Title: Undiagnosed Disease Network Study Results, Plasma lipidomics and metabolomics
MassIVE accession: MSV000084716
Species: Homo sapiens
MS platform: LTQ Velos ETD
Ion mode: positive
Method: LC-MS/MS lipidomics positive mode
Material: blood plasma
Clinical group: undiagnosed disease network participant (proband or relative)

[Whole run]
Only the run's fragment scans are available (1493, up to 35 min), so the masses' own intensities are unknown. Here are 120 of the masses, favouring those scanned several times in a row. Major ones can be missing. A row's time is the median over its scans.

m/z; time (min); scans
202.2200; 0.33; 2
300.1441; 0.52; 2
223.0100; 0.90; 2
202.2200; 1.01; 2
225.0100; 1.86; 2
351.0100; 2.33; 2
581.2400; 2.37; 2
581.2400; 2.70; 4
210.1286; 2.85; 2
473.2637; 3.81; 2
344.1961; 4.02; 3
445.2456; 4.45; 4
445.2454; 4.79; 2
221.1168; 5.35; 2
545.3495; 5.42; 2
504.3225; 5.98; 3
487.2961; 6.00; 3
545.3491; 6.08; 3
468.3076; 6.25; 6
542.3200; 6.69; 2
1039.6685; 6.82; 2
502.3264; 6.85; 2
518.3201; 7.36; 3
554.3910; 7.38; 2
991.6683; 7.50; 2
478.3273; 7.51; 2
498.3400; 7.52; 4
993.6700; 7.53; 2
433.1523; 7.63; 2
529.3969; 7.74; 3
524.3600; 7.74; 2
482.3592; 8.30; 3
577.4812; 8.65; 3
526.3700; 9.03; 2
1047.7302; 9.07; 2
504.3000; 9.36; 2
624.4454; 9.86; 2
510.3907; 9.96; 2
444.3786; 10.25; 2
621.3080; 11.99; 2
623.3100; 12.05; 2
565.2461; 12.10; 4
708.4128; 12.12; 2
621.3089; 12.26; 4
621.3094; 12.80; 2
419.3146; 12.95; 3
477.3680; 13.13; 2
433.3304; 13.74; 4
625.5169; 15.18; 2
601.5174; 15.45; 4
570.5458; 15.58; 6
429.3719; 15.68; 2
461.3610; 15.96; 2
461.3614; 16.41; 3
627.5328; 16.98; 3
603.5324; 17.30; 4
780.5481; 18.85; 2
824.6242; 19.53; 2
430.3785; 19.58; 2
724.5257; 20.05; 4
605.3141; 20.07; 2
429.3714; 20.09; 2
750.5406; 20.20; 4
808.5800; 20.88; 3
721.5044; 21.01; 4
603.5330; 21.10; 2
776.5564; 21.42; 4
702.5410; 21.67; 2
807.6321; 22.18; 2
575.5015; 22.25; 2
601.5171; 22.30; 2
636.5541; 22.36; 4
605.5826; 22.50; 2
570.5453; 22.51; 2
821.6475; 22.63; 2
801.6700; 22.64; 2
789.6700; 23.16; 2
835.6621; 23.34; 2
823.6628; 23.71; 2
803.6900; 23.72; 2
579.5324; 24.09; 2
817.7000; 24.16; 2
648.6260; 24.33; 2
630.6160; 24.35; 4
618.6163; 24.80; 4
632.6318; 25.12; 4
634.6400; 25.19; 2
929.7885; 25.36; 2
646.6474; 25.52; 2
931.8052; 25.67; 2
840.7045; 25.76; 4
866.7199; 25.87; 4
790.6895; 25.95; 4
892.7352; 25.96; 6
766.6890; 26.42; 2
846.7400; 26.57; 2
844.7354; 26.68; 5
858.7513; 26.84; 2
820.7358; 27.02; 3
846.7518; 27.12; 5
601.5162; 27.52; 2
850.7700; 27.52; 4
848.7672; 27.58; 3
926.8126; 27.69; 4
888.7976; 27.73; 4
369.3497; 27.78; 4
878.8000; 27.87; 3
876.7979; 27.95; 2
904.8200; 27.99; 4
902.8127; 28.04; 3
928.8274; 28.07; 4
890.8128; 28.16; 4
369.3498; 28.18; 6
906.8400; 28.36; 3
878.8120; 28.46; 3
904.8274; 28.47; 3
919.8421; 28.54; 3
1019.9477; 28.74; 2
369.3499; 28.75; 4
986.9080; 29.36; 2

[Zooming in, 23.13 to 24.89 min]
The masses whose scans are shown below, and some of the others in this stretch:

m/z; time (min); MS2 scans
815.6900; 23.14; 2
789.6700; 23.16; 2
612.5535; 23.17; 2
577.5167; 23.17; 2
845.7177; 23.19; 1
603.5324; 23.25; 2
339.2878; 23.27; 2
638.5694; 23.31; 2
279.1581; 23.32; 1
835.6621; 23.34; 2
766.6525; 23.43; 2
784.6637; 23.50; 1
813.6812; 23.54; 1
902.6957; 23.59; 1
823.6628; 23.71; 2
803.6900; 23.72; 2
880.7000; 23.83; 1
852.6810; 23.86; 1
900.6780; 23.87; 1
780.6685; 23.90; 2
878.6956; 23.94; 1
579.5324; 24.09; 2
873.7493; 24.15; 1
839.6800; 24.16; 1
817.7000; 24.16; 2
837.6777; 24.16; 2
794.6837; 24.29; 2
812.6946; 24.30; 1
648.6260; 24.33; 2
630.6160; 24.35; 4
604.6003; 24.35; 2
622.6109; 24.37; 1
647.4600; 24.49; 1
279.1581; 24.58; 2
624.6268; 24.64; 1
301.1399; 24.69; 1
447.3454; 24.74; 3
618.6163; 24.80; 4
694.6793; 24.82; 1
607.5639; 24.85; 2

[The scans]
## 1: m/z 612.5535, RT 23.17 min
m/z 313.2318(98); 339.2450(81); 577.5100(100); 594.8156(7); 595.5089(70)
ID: Tentative composition C37H74NO5+. A better scan would help confirm this. Some main peaks are unassigned, so the spectrum may be mixed.

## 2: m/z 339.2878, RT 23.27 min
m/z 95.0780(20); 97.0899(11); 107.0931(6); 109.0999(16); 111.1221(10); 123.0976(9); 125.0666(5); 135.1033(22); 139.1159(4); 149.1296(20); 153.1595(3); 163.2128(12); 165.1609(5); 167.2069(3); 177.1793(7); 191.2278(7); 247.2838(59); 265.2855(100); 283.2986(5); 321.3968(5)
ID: Tentative composition C21H39O3+. A better scan would help confirm this. Some main peaks are unassigned, so the spectrum may be mixed.

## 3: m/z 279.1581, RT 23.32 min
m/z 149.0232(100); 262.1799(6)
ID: C16H23O4+; most likely C16H22O4 as [M+H]+. No structure assigned. (p = 0.77). Class: Benzene and substituted derivatives.
Candidates for C16H22O4 [M+H]+, with the chance of each:
Dibutyl phthalate, CCCCOC(=O)c1ccccc1C(=O)OCCCC: 27%
Diisobutyl phthalate, CC(C)COC(=O)c1ccccc1C(=O)OCC(C)C: 5%
Octyl hydrogen phthalate, CCCCCCCCOC(=O)c1ccccc1C(=O)O: 5%
none of these: 63%
Peak formulas, by exact mass:
149.0232 C8H5O3+

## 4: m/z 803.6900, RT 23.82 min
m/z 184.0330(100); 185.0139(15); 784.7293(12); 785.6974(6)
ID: Tentative composition C46H94N2O6P+. The selected precursor is its M+2 isotope peak.

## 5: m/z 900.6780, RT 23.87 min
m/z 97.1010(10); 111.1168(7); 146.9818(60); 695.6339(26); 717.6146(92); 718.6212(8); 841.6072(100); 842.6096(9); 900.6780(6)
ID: C52H96NNaO7P+; most likely C52H96NO7P as [M+Na]+. No structure assigned. (p = 0.96). Class: Glycerophospholipids.
Peak formulas, by exact mass:
97.1010 C7H13+
111.1168 C8H15+
146.9818 C2H5NaO4P+
718.6212 C43H86NNaO3P+
841.6072 C49H87NaO7P+ loss of C3H9N
900.6780 precursor

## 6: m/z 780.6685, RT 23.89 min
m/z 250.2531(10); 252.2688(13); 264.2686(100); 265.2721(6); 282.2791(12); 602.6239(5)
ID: C47H90NO7+; most likely C47H91NO8 as [M+H-H2O]+. No structure assigned. (p = 0.99).
Peak formulas, by exact mass:
250.2531 C17H32N+
252.2688 C17H34N+
264.2686 C18H34N+
282.2791 C18H36NO+
602.6239 C41H80NO+

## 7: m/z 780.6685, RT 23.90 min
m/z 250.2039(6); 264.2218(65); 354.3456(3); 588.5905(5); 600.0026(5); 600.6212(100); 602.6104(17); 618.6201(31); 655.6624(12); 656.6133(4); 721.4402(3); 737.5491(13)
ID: Probably HexCer 41:1;O2, C47H91NO8, as [M+H-H2O]+. (p = 0.75).
Peak formulas, by exact mass:
618.6201 C41H80NO2+

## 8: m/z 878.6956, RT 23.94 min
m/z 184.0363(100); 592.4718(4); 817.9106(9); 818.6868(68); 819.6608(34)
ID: Appears at about the same time as scan 5, and the two masses fit one molecule, C52H96NO7P, as [M+Na]+ there and [M+H]+ here. Probably PC O-44:5, C52H96NO7P, as [M+H]+. A better scan would help confirm this. (p = 0.73).
Peak formulas, by exact mass:
184.0363 C4H11NO5P+
819.6608 C50H92O6P+ loss of C2H5NO

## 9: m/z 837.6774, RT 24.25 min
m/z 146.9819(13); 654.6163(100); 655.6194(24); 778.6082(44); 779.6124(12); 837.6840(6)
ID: C47H95N2NaO6P+; most likely C47H95N2O6P as [M+Na]+. No structure assigned. (p = 0.99).
Peak formulas, by exact mass:
146.9819 C2H5NaO4P+
778.6082 C44H86NNaO6P+ loss of C3H9N
837.6840 precursor

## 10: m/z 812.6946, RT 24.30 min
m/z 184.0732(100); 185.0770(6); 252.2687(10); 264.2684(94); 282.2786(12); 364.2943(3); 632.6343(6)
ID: The fragments point to hexosylceramide: HexCer 18:1;O2/24:0, C48H93NO8, [M+H]+.
Peak formulas, by exact mass:
252.2687 C17H34N+
264.2684 C18H34N+
282.2786 C18H36NO+
632.6343 C42H82NO2+

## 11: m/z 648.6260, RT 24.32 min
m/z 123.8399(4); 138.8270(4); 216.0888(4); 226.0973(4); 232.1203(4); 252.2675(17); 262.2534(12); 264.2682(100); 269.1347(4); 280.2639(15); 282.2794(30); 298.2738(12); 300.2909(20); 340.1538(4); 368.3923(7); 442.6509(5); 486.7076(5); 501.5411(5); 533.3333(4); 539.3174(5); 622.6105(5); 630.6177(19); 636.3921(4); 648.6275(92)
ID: Level 3: Cer 18:1;O2/24:1 | C42H81NO3 | [M+H]+.
Peak formulas, by exact mass:
252.2675 C17H34N+
262.2534 C18H32N+
264.2682 C18H34N+
280.2639 C18H34NO+
282.2794 C18H36NO+
298.2738 C18H36NO2+
300.2909 C18H38NO2+
501.5411 C36H69+
622.6105 C40H80NO3+ loss of C2H2
630.6177 C42H80NO2+ loss of H2O
648.6275 precursor

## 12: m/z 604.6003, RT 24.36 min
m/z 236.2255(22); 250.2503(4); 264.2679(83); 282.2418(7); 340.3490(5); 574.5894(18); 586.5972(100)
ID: Cer 18:1;O2/22:0, C40H79NO3, [M+H-H2O]+; ceramide by its class-specific fragments.
Peak formulas, by exact mass:
264.2679 C18H34N+
282.2418 C17H32NO2+
574.5894 C39H76NO+ loss of CH2O

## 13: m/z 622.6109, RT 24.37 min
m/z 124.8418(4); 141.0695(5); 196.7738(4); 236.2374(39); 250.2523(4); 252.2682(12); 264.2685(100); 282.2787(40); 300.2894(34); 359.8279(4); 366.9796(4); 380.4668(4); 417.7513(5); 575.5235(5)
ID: Lipid: Cer 40:1;O2 (C40H79NO3, [M+H]+).
Peak formulas, by exact mass:
236.2374 C16H30N+
252.2682 C17H34N+
264.2685 C18H34N+
282.2787 C18H36NO+
300.2894 C18H38NO2+

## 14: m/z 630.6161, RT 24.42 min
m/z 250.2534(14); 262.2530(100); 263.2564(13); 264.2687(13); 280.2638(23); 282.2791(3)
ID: Elutes with scan 11, and the two masses fit one molecule, C42H81NO3, as [M+H]+ there and [M+H-H2O]+ here. A weak lead: Cer 42:2;O2, C42H81NO3, [M+H-H2O]+. (p = 0.65).
Peak formulas, by exact mass:
250.2534 C17H32N+
262.2530 C18H32N+
264.2687 C18H34N+
280.2638 C18H34NO+

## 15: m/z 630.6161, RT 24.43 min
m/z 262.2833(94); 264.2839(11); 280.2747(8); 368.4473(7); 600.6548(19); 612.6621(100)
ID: Elutes with scan 11, and together they fit one molecule, C42H81NO3, as [M+H]+ there and [M+H-H2O]+ here. That would make the ion C42H80NO2+.

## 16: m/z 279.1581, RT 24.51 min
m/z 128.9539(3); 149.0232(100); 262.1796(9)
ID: C16H23O4+; most likely C16H22O4 as [M+H]+. No structure assigned. (p = 0.98). Class: Benzene and substituted derivatives.
Peak formulas, by exact mass:
149.0232 C8H5O3+

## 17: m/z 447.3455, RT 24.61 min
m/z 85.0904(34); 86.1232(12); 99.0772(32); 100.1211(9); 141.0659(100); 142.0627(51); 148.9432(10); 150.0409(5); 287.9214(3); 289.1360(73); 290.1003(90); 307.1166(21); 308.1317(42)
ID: Tentative composition C28H47O4+. A better scan would help confirm this. Some main peaks are unassigned, so the spectrum may be mixed.

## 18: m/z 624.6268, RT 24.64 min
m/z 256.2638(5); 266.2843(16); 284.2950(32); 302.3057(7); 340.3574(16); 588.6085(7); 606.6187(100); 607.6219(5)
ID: [M+H]+ of Cer 40:0;O2, C40H81NO3; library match, given at the level the spectrum supports.
Peak formulas, by exact mass:
256.2638 C16H34NO+
266.2843 C18H36N+
284.2950 C18H38NO+
302.3057 C18H40NO2+
340.3574 C22H46NO+
588.6085 C40H78NO+ loss of 2 H2O
606.6187 C40H80NO2+ loss of H2O

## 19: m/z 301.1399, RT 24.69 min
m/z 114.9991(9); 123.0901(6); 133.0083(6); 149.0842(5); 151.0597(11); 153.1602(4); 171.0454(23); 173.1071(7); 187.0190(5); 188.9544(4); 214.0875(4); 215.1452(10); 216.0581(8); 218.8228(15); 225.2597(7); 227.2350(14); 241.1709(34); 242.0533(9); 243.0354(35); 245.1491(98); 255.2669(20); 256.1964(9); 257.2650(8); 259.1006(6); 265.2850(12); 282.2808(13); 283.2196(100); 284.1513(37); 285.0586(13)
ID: Tentative composition C16H22NaO4+. A better scan would help confirm this.

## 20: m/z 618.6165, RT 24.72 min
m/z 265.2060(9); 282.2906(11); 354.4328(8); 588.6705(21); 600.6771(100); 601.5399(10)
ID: Tentative composition C41H80NO2+. A better scan would help confirm this. Some main peaks are unassigned, so the spectrum may be mixed.

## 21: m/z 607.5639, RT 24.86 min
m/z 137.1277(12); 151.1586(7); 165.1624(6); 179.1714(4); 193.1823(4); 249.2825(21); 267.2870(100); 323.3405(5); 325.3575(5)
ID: Composition C39H75O4+; not identified further. A better scan would help confirm this.

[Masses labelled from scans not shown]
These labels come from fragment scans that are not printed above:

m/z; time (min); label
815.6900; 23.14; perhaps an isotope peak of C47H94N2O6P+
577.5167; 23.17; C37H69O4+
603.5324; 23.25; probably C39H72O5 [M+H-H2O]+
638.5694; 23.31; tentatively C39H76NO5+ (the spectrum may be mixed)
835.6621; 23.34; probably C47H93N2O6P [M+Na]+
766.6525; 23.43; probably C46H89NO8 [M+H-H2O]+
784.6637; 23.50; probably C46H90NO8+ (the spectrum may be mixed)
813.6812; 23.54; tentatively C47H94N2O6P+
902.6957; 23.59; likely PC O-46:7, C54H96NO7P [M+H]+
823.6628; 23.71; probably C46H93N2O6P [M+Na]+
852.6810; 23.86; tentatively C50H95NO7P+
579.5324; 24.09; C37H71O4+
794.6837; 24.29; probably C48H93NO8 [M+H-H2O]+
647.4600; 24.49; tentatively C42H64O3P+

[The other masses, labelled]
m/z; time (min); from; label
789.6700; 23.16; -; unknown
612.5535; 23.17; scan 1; tentatively C37H74NO5+ (the spectrum may be mixed)
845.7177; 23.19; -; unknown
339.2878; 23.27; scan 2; tentatively C21H39O3+ (the spectrum may be mixed)
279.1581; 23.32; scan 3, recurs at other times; probably C16H22O4 [M+H]+ (perhaps background, or a peak's tail)
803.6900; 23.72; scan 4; perhaps an isotope peak of C46H94N2O6P+
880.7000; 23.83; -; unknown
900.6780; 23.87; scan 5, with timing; probably [M+Na]+ of the molecule that gives 878.6956 (likely PC O-44:5)
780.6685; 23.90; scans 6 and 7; likely HexCer 41:1;O2, C47H91NO8 [M+H-H2O]+
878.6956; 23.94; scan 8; likely PC O-44:5, C52H96NO7P [M+H]+
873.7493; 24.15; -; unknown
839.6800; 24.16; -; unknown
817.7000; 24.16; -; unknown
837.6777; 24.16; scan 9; probably C47H95N2O6P [M+Na]+
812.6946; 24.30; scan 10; HexCer 18:1;O2/24:0, C48H93NO8 [M+H]+
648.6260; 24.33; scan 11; Cer 18:1;O2/24:1, C42H81NO3 [M+H]+
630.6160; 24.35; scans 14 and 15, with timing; probably [M+H-H2O]+ of the molecule that gives 648.6260 (Cer 18:1;O2/24:1)
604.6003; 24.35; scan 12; Cer 18:1;O2/22:0, C40H79NO3 [M+H-H2O]+
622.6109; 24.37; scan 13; Cer 40:1;O2, C40H79NO3 [M+H]+
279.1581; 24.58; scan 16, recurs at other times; probably C16H22O4 [M+H]+ (perhaps background, or a peak's tail)
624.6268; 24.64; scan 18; putatively Cer 40:0;O2, C40H81NO3 [M+H]+
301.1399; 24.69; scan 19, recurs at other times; tentatively C16H22NaO4+ (perhaps background, or a peak's tail)
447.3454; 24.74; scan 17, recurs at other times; tentatively C28H47O4+ (the spectrum may be mixed) (perhaps background, or a peak's tail)
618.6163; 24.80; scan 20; tentatively C41H80NO2+ (the spectrum may be mixed)
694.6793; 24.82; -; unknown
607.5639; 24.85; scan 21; probably C39H75O4+

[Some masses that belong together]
- At 23.94 min, 2 masses probably come from one molecule, likely PC O-44:5 (C52H96NO7P): 878.6956 [M+H]+ and 900.6780 [M+Na]+.
- At 24.33 min, 2 masses probably come from one molecule, Cer 18:1;O2/24:1 (C42H81NO3): 648.6260 [M+H]+ and 630.6160 [M+H-H2O]+.